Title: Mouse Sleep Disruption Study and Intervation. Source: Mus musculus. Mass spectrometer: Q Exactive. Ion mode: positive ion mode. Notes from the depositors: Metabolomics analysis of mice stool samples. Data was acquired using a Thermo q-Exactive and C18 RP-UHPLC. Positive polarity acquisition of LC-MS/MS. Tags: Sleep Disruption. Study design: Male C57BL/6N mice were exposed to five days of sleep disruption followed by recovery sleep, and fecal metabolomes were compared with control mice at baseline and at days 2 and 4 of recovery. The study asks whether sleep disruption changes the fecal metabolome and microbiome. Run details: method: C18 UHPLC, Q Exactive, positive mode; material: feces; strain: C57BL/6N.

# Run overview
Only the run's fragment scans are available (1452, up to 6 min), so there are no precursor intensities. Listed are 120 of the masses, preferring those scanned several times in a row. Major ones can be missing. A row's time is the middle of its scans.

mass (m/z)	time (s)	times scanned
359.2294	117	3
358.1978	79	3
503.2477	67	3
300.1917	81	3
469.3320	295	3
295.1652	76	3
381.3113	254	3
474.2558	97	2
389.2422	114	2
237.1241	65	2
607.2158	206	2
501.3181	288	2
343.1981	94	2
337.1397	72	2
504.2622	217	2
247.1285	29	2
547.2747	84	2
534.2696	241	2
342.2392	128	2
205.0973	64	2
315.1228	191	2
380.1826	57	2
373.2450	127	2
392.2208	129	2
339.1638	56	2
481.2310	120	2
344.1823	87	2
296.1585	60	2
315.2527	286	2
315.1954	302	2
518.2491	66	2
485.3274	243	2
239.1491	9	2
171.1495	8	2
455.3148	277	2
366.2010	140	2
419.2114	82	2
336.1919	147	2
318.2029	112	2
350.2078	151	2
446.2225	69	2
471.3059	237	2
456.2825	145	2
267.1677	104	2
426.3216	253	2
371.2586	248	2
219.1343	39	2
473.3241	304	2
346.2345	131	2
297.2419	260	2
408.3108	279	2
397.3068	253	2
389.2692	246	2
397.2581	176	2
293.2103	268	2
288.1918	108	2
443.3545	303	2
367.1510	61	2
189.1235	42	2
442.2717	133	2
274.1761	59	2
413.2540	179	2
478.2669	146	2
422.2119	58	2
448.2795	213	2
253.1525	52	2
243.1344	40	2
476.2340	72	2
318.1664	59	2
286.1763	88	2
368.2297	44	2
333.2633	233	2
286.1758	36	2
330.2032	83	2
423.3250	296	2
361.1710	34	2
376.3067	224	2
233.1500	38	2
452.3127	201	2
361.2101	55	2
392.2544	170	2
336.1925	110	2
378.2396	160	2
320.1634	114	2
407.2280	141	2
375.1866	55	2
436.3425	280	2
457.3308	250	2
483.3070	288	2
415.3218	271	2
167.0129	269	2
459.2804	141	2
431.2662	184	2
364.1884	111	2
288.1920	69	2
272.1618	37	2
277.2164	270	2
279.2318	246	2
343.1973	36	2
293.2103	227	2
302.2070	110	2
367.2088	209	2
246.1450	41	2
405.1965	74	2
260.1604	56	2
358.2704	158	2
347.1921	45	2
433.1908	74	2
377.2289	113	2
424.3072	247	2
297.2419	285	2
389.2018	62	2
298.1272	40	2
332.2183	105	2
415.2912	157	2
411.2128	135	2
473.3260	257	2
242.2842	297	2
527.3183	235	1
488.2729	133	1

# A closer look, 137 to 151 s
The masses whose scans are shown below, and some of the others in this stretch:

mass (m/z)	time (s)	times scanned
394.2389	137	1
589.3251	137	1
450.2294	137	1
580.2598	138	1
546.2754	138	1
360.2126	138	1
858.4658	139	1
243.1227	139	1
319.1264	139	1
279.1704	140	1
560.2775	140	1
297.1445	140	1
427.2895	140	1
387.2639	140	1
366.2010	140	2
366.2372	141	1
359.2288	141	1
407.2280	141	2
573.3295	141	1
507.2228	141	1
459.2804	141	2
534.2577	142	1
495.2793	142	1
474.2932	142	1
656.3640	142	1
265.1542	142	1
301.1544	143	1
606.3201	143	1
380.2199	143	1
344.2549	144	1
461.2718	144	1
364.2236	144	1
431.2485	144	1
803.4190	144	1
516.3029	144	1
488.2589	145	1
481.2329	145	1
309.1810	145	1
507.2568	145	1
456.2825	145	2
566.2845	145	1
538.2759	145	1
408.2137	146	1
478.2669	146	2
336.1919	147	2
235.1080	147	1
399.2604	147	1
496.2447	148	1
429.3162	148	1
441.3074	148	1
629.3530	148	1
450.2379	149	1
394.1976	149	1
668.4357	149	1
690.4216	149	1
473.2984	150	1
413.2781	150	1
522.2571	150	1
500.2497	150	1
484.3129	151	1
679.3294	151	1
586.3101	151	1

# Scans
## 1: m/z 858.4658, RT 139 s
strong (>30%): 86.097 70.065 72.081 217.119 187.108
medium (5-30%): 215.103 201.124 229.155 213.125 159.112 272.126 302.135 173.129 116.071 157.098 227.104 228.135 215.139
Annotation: Fragments with one fitting formula: 116.071 C5H10NO2+, 86.097 C5H12N+, 72.081 C4H10N+, 70.065 C4H8N+. Formula: undetermined. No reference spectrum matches.

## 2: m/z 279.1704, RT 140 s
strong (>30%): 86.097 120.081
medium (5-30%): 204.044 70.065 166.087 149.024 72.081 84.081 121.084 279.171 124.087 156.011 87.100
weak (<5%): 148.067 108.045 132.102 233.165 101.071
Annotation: Putatively H-Leu-Phe-OH (C15H22N2O3, [M+H]+): CC(C)CC(N)C(=O)NC(Cc1ccccc1)C(=O)O Isomers are not excluded.
Assigned peaks: 70.065 C4H8N+; 72.081 C4H10N+; 84.081 C5H10N+ (C10H13NO3 lost); 86.097 C5H12N+ (C10H11NO3 lost); 101.071 C4H9N2O+ (C11H14O2 lost); 132.102 C6H14NO2+ (C9H9NO lost); 149.024 C8H5O3+ (C7H18N2 lost); 166.087 C9H12NO2+ (C6H11NO lost); 279.171 C15H23N2O3+ precursor

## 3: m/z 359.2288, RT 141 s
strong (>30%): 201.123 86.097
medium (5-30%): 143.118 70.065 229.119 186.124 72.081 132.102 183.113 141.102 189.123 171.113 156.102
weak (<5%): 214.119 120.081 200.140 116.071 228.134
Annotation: [M+H]+ of C16H30N4O5; a weak lead is Asn-Ile-Leu, CCC(C)C(NC(=O)C(N)CC(N)=O)C(=O)NC(CC(C)C)C(=O)O or something close to it. Likely class: Polypeptides.
Assigned peaks: 70.065 C4H8N+; 72.081 C4H10N+; 86.097 C5H12N+; 132.102 C6H14NO2+; 141.102 C7H13N2O+; 143.118 C7H15N2O+; 156.102 C8H14NO2+; 171.113 C8H15N2O2+ (C8H16N2O3 lost); 183.113 C9H15N2O2+ (C7H16N2O3 lost); 186.124 C8H16N3O2+ (C8H15NO3 lost); 189.123 C8H17N2O3+ (C8H14N2O2 lost); 200.140 C9H18N3O2+ (C7H13NO3 lost); 201.123 C9H17N2O3+ (C7H14N2O2 lost); 214.119 C9H16N3O3+ (C7H15NO2 lost); 229.119 C10H17N2O4+ (C6H14N2O lost)

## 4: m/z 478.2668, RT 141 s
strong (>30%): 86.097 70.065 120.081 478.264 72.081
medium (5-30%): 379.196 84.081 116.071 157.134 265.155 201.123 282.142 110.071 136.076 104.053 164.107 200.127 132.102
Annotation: C23H36N5O6+; most likely C23H35N5O6 as [M+H]+. No structure assigned. A better scan would help confirm this.
Chance of each structure for C23H35N5O6 [M+H]+: CC(C)CC(NC(=O)C(CCC(N)=O)NC(=O)C(C)NC(=O)C(N)Cc1ccccc1)C(=O)O (in silico) (0.11); not listed (0.89)
Assigned peaks: 70.065 C4H8N+; 72.081 C4H10N+; 84.081 C5H10N+; 86.097 C5H12N+; 110.071 C5H8N3+; 116.071 C5H10NO2+; 132.102 C6H14NO2+; 136.076 C8H10NO+; 157.134 C8H17N2O+; 164.107 C10H14NO+; 200.127 C10H18NO3+; 201.123 C9H17N2O3+; 265.155 C14H21N2O3+; 282.142 C8H20N5O6+ (C15H16 lost); 379.196 C18H27N4O5+ (C5H9NO lost); 478.264 C23H36N5O6+ precursor

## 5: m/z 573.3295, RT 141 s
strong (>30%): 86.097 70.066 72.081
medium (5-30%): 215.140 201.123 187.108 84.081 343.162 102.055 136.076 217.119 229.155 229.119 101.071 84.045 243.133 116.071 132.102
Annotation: Fragments with one fitting formula: 116.071 C5H10NO2+, 102.055 C4H8NO2+, 101.071 C4H9N2O+, 86.097 C5H12N+, 84.081 C5H10N+, 84.045 C4H6NO+, 72.081 C4H10N+, 70.066 C4H8N+. Formula: undetermined. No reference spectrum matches.

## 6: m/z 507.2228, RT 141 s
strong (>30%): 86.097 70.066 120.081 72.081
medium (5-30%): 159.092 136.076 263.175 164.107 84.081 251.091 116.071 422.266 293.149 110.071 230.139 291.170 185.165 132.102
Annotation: Fragments with one fitting formula: 159.092 C10H11N2+, 116.071 C5H10NO2+, 86.097 C5H12N+, 84.081 C5H10N+, 72.081 C4H10N+, 70.066 C4H8N+. Formula: undetermined. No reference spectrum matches.

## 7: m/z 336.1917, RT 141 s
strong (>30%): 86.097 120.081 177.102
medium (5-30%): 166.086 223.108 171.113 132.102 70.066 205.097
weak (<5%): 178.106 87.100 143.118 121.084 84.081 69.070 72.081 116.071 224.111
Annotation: [M+H]+ of C17H25N3O4; a weak lead is Ile-Gly-Phe, CCC(C)C(N)C(=O)NCC(=O)NC(Cc1ccccc1)C(=O)O or something close to it.
Assigned peaks: 69.070 C5H9+; 70.066 C4H8N+; 84.081 C5H10N+; 86.097 C5H12N+; 132.102 C6H14NO2+; 143.118 C7H15N2O+ (C10H11NO3 lost); 166.086 C9H12NO2+ (C8H14N2O2 lost); 171.113 C8H15N2O2+ (C9H11NO2 lost); 177.102 C10H13N2O+ (C7H13NO3 lost); 205.097 C11H13N2O2+ (C6H13NO2 lost); 223.108 C11H15N2O3+ (C6H11NO lost)

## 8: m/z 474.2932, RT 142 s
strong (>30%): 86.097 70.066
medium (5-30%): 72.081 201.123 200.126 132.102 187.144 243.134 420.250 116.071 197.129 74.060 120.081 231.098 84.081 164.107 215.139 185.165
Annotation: Best ion formula, uncertain: C21H40N5O7+. A better scan would help confirm this.
Assigned peaks: 70.066 C4H8N+; 72.081 C4H10N+; 74.060 C3H8NO+; 84.081 C5H10N+; 86.097 C5H12N+; 116.071 C5H10NO2+; 132.102 C6H14NO2+; 164.107 C10H14NO+; 185.165 C10H21N2O+; 187.144 C9H19N2O2+; 197.129 C10H17N2O2+; 201.123 C9H17N2O3+; 215.139 C10H19N2O3+; 231.098 C9H15N2O5+; 243.134 C11H19N2O4+

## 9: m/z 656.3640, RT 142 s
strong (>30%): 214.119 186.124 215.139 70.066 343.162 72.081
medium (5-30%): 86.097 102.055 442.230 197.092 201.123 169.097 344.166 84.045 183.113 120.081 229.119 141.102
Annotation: Fragments with one fitting formula: 102.055 C4H8NO2+, 86.097 C5H12N+, 84.045 C4H6NO+, 72.081 C4H10N+, 70.066 C4H8N+. Formula: undetermined. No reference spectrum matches.

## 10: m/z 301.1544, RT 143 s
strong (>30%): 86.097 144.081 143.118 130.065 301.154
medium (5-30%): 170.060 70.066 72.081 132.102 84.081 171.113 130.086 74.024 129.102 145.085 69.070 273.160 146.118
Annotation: Appears at about the same time as scan 2, and together they fit one molecule, C15H22N2O3, as [M+H]+ there and [M+Na]+ here. Without that clue: Best ion formula, uncertain: C17H21N2O3+. A better scan would help confirm this.
Assigned peaks: 69.070 C5H9+; 70.066 C4H8N+; 72.081 C4H10N+; 74.024 C2H4NO2+; 84.081 C5H10N+; 86.097 C5H12N+; 129.102 C6H13N2O+ (C11H8O2 lost); 130.065 C9H8N+ (C8H13NO3 lost); 130.086 C6H12NO2+ (C11H9NO lost); 132.102 C6H14NO2+ (C11H7NO lost); 143.118 C7H15N2O+ (C10H6O2 lost); 144.081 C10H10N+ (C7H11NO3 lost); 146.118 C7H16NO2+ (C10H5NO lost); 170.060 C11H8NO+ (C6H13NO2 lost); 171.113 C8H15N2O2+ (C9H6O lost); 273.160 C16H21N2O2+ (CO lost); 301.154 C17H21N2O3+ precursor

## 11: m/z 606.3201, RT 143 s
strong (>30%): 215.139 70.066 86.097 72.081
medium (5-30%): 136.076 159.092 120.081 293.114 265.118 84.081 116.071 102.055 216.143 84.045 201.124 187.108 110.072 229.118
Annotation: Fragments with one fitting formula: 159.092 C10H11N2+, 116.071 C5H10NO2+, 102.055 C4H8NO2+, 86.097 C5H12N+, 84.081 C5H10N+, 84.045 C4H6NO+, 72.081 C4H10N+, 70.066 C4H8N+. Formula: undetermined. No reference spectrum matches.

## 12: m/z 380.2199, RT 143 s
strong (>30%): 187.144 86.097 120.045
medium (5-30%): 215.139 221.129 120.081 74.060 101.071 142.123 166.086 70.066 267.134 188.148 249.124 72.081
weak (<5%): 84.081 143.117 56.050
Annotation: [M+H]+ of C19H29N3O5; a weak lead is Thr-Ile-Phe, CCC(C)C(NC(=O)C(N)C(C)O)C(=O)NC(Cc1ccccc1)C(=O)O or something close to it. Likely class: Polypeptides.
Assigned peaks: 70.066 C4H8N+; 72.081 C4H10N+; 74.060 C3H8NO+; 84.081 C5H10N+; 86.097 C5H12N+; 101.071 C4H9N2O+; 120.045 C7H6NO+; 142.123 C8H16NO+; 143.117 C7H15N2O+; 166.086 C9H12NO2+; 187.144 C9H19N2O2+ (C10H11NO3 lost); 215.139 C10H19N2O3+ (C9H11NO2 lost); 221.129 C12H17N2O2+ (C7H13NO3 lost); 249.124 C13H17N2O3+ (C6H13NO2 lost); 267.134 C13H19N2O4+ (C6H11NO lost)

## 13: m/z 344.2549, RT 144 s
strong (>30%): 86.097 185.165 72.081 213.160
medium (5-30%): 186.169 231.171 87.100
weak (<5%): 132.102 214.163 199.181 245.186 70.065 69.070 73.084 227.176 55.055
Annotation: C17H34N3O4+; most likely C17H33N3O4 as [M+H]+. No structure assigned. Likely class: Polypeptides.
Chance of each structure for C17H33N3O4 [M+H]+: Val-Ile-Ile, CCC(C)C(NC(=O)C(NC(=O)C(N)C(C)C)C(C)CC)C(=O)O (0.06); Val-Ile-Leu, CCC(C)C(NC(=O)C(N)C(C)C)C(=O)NC(CC(C)C)C(=O)O (0.04); Val-Leu-Ile, CCC(C)C(NC(=O)C(CC(C)C)NC(=O)C(N)C(C)C)C(=O)O (0.03); not listed (0.87)
Assigned peaks: 72.081 C4H10N+; 86.097 C5H12N+; 185.165 C10H21N2O+ (C7H13NO3 lost); 213.160 C11H21N2O2+ (C6H13NO2 lost); 231.171 C11H23N2O3+ (C6H11NO lost)

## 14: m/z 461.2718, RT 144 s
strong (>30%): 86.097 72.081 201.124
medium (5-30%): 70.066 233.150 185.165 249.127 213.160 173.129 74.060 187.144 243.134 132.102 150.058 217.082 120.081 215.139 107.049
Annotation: Best ion formula, uncertain: C22H38N4NaO5+. The call may need more than this one scan.
Assigned peaks: 70.066 C4H8N+; 72.081 C4H10N+; 74.060 C3H8NO+; 86.097 C5H12N+; 107.049 C7H7O+; 132.102 C6H14NO2+; 173.129 C8H17N2O2+; 185.165 C10H21N2O+; 187.144 C9H19N2O2+; 201.124 C9H17N2O3+; 213.160 C11H21N2O2+; 233.150 C10H21N2O4+

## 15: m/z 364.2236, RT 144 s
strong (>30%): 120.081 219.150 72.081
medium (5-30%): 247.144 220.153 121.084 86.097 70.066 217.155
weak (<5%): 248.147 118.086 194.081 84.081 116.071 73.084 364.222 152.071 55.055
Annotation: [M+H]+ of C19H29N3O4; a weak lead is Val-Phe-Val, CC(C)C(N)C(=O)NC(Cc1ccccc1)C(=O)NC(C(=O)O)C(C)C or something close to it. Likely class: Polypeptides.
Assigned peaks: 70.066 C4H8N+; 72.081 C4H10N+; 86.097 C5H12N+; 217.155 C10H21N2O3+ (C9H9NO lost); 219.150 C13H19N2O+ (C6H11NO3 lost); 247.144 C14H19N2O2+ (C5H11NO2 lost); 364.222 C19H30N3O4+ precursor

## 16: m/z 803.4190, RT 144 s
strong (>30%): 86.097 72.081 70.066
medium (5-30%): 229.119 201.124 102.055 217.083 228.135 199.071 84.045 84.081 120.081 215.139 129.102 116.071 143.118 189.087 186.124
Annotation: Fragments with one fitting formula: 116.071 C5H10NO2+, 102.055 C4H8NO2+, 86.097 C5H12N+, 84.081 C5H10N+, 84.045 C4H6NO+, 72.081 C4H10N+, 70.066 C4H8N+. Formula: undetermined. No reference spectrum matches.

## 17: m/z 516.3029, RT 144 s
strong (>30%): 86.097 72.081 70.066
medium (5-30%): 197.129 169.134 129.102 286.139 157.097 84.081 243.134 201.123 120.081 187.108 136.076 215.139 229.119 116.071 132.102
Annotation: C23H42N5O8+; most likely C23H41N5O8 as [M+H]+. No structure assigned.
Assigned peaks: 70.066 C4H8N+; 72.081 C4H10N+; 84.081 C5H10N+; 86.097 C5H12N+; 116.071 C5H10NO2+; 129.102 C6H13N2O+; 132.102 C6H14NO2+; 136.076 C8H10NO+; 157.097 C7H13N2O2+; 169.134 C9H17N2O+; 187.108 C8H15N2O3+; 197.129 C10H17N2O2+; 201.123 C9H17N2O3+; 215.139 C10H19N2O3+; 229.119 C10H17N2O4+; 243.134 C11H19N2O4+; 286.139 C12H20N3O5+

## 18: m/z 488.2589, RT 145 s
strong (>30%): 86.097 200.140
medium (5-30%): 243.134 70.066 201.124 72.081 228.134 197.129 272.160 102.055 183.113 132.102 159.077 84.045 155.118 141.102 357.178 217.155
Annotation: Fragments with one fitting formula: 102.055 C4H8NO2+, 86.097 C5H12N+, 84.045 C4H6NO+, 72.081 C4H10N+, 70.066 C4H8N+. Formula: undetermined. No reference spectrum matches.

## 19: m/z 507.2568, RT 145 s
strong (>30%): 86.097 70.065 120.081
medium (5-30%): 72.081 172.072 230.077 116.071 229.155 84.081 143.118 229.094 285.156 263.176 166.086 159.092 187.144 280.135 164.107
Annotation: Best ion formula, uncertain: C23H35N6O7+.
Assigned peaks: 70.065 C4H8N+; 72.081 C4H10N+; 84.081 C5H10N+; 86.097 C5H12N+; 116.071 C5H10NO2+; 143.118 C7H15N2O+; 159.092 C10H11N2+; 164.107 C10H14NO+; 166.086 C9H12NO2+; 172.072 C6H10N3O3+; 187.144 C9H19N2O2+; 229.094 C8H13N4O4+; 229.155 C11H21N2O3+; 230.077 C8H12N3O5+; 263.176 C15H23N2O2+; 280.135 C18H18NO2+; 285.156 C12H21N4O4+

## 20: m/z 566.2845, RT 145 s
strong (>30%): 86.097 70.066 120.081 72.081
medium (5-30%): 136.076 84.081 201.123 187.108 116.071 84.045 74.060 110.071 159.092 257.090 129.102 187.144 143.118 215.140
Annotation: Fragments with one fitting formula: 159.092 C10H11N2+, 116.071 C5H10NO2+, 86.097 C5H12N+, 84.081 C5H10N+, 84.045 C4H6NO+, 74.060 C3H8NO+, 72.081 C4H10N+, 70.066 C4H8N+. Formula: undetermined. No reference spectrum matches.

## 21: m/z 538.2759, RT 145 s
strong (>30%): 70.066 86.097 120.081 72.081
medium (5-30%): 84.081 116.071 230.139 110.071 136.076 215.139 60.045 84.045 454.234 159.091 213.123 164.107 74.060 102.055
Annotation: Fragments with one fitting formula: 159.091 C10H11N2+, 116.071 C5H10NO2+, 102.055 C4H8NO2+, 86.097 C5H12N+, 84.081 C5H10N+, 84.045 C4H6NO+, 74.060 C3H8NO+, 72.081 C4H10N+, 70.066 C4H8N+, 60.045 C2H6NO+. Formula: undetermined. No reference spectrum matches.

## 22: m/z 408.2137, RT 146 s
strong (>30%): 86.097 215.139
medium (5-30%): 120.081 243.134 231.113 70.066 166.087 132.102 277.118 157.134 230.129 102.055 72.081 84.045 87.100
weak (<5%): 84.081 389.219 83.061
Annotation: [M+H]+ of C20H29N3O6; a weak lead is Ile-Glu-Phe, CCC(C)C(N)C(=O)NC(CCC(=O)O)C(=O)NC(Cc1ccccc1)C(=O)O or something close to it.
Chance of each structure for C20H29N3O6 [M+H]+: Ile-Glu-Phe, CCC(C)C(N)C(=O)NC(CCC(=O)O)C(=O)NC(Cc1ccccc1)C(=O)O (0.34); Leu-Glu-Phe, CC(C)CC(N)C(=O)NC(CCC(=O)O)C(=O)NC(Cc1ccccc1)C(=O)O (0.09); Glu-Ile-Phe, CCC(C)C(NC(=O)C(N)CCC(=O)O)C(=O)NC(Cc1ccccc1)C(=O)O (0.04); not listed (0.53)
Assigned peaks: 70.066 C4H8N+; 72.081 C4H10N+; 84.045 C4H6NO+; 86.097 C5H12N+; 102.055 C4H8NO2+; 132.102 C6H14NO2+; 157.134 C8H17N2O+; 166.087 C9H12NO2+; 215.139 C10H19N2O3+ (C10H11NO3 lost); 230.129 C13H16N3O+ (C7H14O5 lost); 231.113 C13H15N2O2+ (C7H15NO4 lost); 243.134 C11H19N2O4+ (C9H11NO2 lost); 277.118 C14H17N2O4+ (C6H13NO2 lost)

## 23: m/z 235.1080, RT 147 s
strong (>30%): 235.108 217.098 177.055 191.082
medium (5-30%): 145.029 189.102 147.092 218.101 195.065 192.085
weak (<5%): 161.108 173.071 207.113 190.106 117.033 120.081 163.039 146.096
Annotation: Tentatively 4-(2-hydroxyethyl)-6,7-dimethyl-1H-quinoxaline-2,3-dione, Cc1cc2[nH]c(=O)c(=O)n(CCO)c2cc1C (C12H14N2O3, [M+H]+).
Chance of each structure for C12H14N2O3 [M+H]+: 4-(2-hydroxyethyl)-6,7-dimethyl-1H-quinoxaline-2,3-dione, Cc1cc2[nH]c(=O)c(=O)n(CCO)c2cc1C (0.60); 6-methyl-4-morpholin-4-yl-1H-furo[3,4-c]pyridin-3-one, Cc1cc2c(c(N3CCOCC3)n1)C(=O)OC2 (0.06); not listed (0.34)
Assigned peaks: 145.029 C9H5O2+ (C3H10N2O lost); 147.092 C9H11N2+ (C3H4O3 lost); 161.108 C10H13N2+ (C2H2O3 lost); 177.055 C10H9O3+ (C2H6N2 lost); 189.102 C11H13N2O+ (CH2O2 lost); 191.082 C10H11N2O2+ (C2H4O lost); 217.098 C12H13N2O2+ (H2O lost); 235.108 C12H15N2O3+ precursor

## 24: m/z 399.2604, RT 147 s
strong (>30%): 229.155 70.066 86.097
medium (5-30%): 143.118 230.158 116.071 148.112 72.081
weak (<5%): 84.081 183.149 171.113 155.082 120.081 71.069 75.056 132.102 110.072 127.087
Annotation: [M+H]+ of C19H34N4O5; a weak lead is CCC(C)C(NC(=O)C1CCCN1C(=O)C(NC(=O)C(C)N)C(C)C)C(=O)O or something close to it.
Chance of each structure for C19H34N4O5 [M+H]+: CCC(C)C(NC(=O)C1CCCN1C(=O)C(NC(=O)C(C)N)C(C)C)C(=O)O (0.36); CC(C)CC(NC(=O)C1CCCN1C(=O)C(NC(=O)C(C)N)C(C)C)C(=O)O (in silico) (0.03); not listed (0.61)
Assigned peaks: 70.066 C4H8N+; 72.081 C4H10N+; 84.081 C5H10N+; 86.097 C5H12N+; 116.071 C5H10NO2+; 143.118 C7H15N2O+; 148.112 C10H14N+; 229.155 C11H21N2O3+ (C8H14N2O2 lost)

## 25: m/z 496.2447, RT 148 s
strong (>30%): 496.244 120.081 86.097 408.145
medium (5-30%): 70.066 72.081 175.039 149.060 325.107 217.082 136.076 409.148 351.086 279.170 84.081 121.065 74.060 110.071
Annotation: Best ion formula, uncertain: C27H34N3O6+.
Chance of each structure for C27H33N3O6 [M+H]+: COc1c2ccc(c1OC)Oc1cc(ccc1O)C=CC(=O)NCCCNCCCCNC(=O)C=C2 (0.09); COc1cc2cc(OC)c1C=CC(=O)NCCCCNCCCNC(=O)C=Cc1ccc(O)c(c1)O2 (0.05); COc1cc2ccc1Oc1cc(cc(OC)c1O)C=CC(=O)NCCCCNCCCNC(=O)C=C2 (in silico) (0.04); not listed (0.82)
Assigned peaks: 70.066 C4H8N+; 72.081 C4H10N+; 74.060 C3H8NO+; 84.081 C5H10N+; 86.097 C5H12N+; 110.071 C5H8N3+; 121.065 C8H9O+; 136.076 C8H10NO+; 149.060 C9H9O2+; 175.039 C10H7O3+; 217.082 C8H13N2O5+; 279.170 C15H23N2O3+; 325.107 C19H17O5+ (C8H17N3O lost); 351.086 C20H15O6+ (C7H19N3 lost); 408.145 C23H22NO6+ (C4H12N2 lost); 496.244 C27H34N3O6+ precursor

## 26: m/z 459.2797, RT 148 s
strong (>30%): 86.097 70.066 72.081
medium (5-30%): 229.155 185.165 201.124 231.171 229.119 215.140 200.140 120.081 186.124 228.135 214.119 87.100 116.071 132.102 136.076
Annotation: Best ion formula, uncertain: C21H39N4O7+.
Assigned peaks: 70.066 C4H8N+; 72.081 C4H10N+; 86.097 C5H12N+; 116.071 C5H10NO2+; 132.102 C6H14NO2+; 136.076 C8H10NO+; 185.165 C10H21N2O+; 186.124 C8H16N3O2+; 200.140 C9H18N3O2+; 201.124 C9H17N2O3+; 214.119 C9H16N3O3+; 215.140 C10H19N2O3+; 228.135 C10H18N3O3+; 229.119 C10H17N2O4+; 229.155 C11H21N2O3+; 231.171 C11H23N2O3+

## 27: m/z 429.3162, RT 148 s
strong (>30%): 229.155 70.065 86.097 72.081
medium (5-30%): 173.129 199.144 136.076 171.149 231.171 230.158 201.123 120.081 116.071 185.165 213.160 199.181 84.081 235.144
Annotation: Fragments with one fitting formula: 116.071 C5H10NO2+, 86.097 C5H12N+, 84.081 C5H10N+, 72.081 C4H10N+, 70.065 C4H8N+. Formula: undetermined. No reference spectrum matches.

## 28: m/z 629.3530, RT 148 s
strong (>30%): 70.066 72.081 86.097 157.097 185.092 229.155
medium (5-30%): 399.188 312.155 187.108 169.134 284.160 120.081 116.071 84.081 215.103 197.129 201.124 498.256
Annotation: Fragments with one fitting formula: 116.071 C5H10NO2+, 86.097 C5H12N+, 84.081 C5H10N+, 72.081 C4H10N+, 70.066 C4H8N+. Formula: undetermined. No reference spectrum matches.

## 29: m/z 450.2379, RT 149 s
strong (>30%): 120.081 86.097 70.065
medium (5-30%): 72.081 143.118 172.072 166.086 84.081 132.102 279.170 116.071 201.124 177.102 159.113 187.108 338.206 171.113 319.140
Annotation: C21H32N5O6+; most likely C21H31N5O6 as [M+H]+. No structure assigned. Likely class: Polypeptides. A better scan would help confirm this.
Assigned peaks: 70.065 C4H8N+; 72.081 C4H10N+; 84.081 C5H10N+; 86.097 C5H12N+; 116.071 C5H10NO2+; 132.102 C6H14NO2+; 143.118 C7H15N2O+; 159.113 C7H15N2O2+; 166.086 C9H12NO2+; 171.113 C8H15N2O2+; 172.072 C6H10N3O3+; 177.102 C10H13N2O+; 187.108 C8H15N2O3+; 201.124 C9H17N2O3+; 279.170 C15H23N2O3+ (C6H9N3O3 lost); 319.140 C15H19N4O4+ (C6H13NO2 lost); 338.206 C17H28N3O4+ (C4H4N2O2 lost)

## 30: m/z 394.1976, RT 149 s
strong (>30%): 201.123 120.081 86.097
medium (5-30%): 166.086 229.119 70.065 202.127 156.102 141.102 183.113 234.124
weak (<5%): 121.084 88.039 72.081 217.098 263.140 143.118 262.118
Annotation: [M+H]+ of C19H27N3O6; a weak lead is Asp-Ile-Phe, CCC(C)C(NC(=O)C(N)CC(=O)O)C(=O)NC(Cc1ccccc1)C(=O)O or something close to it.
Assigned peaks: 70.065 C4H8N+; 86.097 C5H12N+; 88.039 C3H6NO2+; 141.102 C7H13N2O+; 156.102 C8H14NO2+; 166.086 C9H12NO2+; 183.113 C9H15N2O2+; 201.123 C9H17N2O3+ (C10H11NO3 lost); 229.119 C10H17N2O4+ (C9H11NO2 lost); 234.124 C12H16N3O2+ (C7H12O4 lost)

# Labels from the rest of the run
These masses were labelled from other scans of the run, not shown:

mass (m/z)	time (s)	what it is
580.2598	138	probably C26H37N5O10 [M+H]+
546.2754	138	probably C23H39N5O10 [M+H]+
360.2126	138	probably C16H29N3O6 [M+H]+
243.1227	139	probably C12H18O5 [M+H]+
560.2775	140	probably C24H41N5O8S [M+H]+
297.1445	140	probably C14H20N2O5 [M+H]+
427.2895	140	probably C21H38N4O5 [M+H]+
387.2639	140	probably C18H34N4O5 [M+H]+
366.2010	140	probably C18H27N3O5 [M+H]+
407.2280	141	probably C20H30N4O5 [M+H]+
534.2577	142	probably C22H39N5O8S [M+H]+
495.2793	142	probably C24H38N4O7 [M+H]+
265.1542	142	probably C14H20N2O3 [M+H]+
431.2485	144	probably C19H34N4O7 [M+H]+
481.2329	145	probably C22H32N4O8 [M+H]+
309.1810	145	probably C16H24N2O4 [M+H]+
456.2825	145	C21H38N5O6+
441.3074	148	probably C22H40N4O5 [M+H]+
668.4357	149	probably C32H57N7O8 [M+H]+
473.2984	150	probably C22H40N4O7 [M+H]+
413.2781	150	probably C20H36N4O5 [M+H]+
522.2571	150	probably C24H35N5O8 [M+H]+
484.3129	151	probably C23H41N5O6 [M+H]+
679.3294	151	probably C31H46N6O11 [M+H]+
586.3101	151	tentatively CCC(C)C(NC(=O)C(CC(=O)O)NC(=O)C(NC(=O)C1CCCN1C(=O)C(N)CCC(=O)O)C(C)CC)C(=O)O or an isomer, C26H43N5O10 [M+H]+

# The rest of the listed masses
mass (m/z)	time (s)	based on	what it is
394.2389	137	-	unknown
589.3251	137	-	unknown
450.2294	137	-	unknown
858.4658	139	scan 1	unknown
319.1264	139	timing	probably [M+Na]+ of the molecule that gives 297.1445 (C14H20N2O5)
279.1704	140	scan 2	putatively H-Leu-Phe-OH or an isomer, C15H22N2O3 [M+H]+
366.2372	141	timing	probably [M+Na]+ of the molecule that gives 344.2549 (C17H33N3O4)
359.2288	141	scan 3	tentatively Asn-Ile-Leu or an isomer, C16H30N4O5 [M+H]+
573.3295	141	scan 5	unknown
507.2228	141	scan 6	unknown
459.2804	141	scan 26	tentatively C21H39N4O7+
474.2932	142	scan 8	tentatively C21H40N5O7+
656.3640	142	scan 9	unknown
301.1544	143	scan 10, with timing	tentatively C17H21N2O3+, though it may just be [M+Na]+ of the molecule that gives 279.1704 (putatively H-Leu-Phe-OH or an isomer)
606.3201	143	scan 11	unknown
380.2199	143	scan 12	tentatively Thr-Ile-Phe or an isomer, C19H29N3O5 [M+H]+
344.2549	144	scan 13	probably C17H33N3O4 [M+H]+
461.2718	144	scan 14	tentatively C22H38N4NaO5+
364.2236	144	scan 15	tentatively Val-Phe-Val or an isomer, C19H29N3O4 [M+H]+
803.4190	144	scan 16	unknown
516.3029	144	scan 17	probably C23H41N5O8 [M+H]+
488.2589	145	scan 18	unknown
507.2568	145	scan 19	tentatively C23H35N6O7+
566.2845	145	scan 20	unknown
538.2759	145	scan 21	unknown
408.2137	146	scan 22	tentatively Ile-Glu-Phe or an isomer, C20H29N3O6 [M+H]+
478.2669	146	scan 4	probably C23H35N5O6 [M+H]+
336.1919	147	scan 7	tentatively Ile-Gly-Phe or an isomer, C17H25N3O4 [M+H]+
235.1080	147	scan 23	tentatively 4-(2-hydroxyethyl)-6,7-dimethyl-1H-quinoxaline-2,3-dione, C12H14N2O3 [M+H]+
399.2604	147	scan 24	tentatively CCC(C)C(NC(=O)C1CCCN1C(=O)C(NC(=O)C(C)N)C(C)C)C(=O)O or an isomer, C19H34N4O5 [M+H]+
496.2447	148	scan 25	tentatively C27H34N3O6+
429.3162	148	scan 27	unknown
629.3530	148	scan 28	unknown
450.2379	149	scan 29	probably C21H31N5O6 [M+H]+
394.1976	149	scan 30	tentatively Asp-Ile-Phe or an isomer, C19H27N3O6 [M+H]+
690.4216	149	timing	probably [M+Na]+ of the molecule that gives 668.4357 (C32H57N7O8)
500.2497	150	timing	probably [M+Na]+ of the molecule that gives 478.2669 (C23H35N5O6)

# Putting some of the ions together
- At 140 s, 2 masses probably come from one molecule, C14H20N2O5: 297.1445 [M+H]+ and 319.1264 [M+Na]+.
- At 144 s, 2 masses probably come from one molecule, C17H33N3O4: 344.2549 [M+H]+ and 366.2372 [M+Na]+.
- At 146 s, 2 masses probably come from one molecule, C23H35N5O6: 478.2669 [M+H]+ and 500.2497 [M+Na]+.
- At 149 s, 2 masses probably come from one molecule, C32H57N7O8: 668.4357 [M+H]+ and 690.4216 [M+Na]+.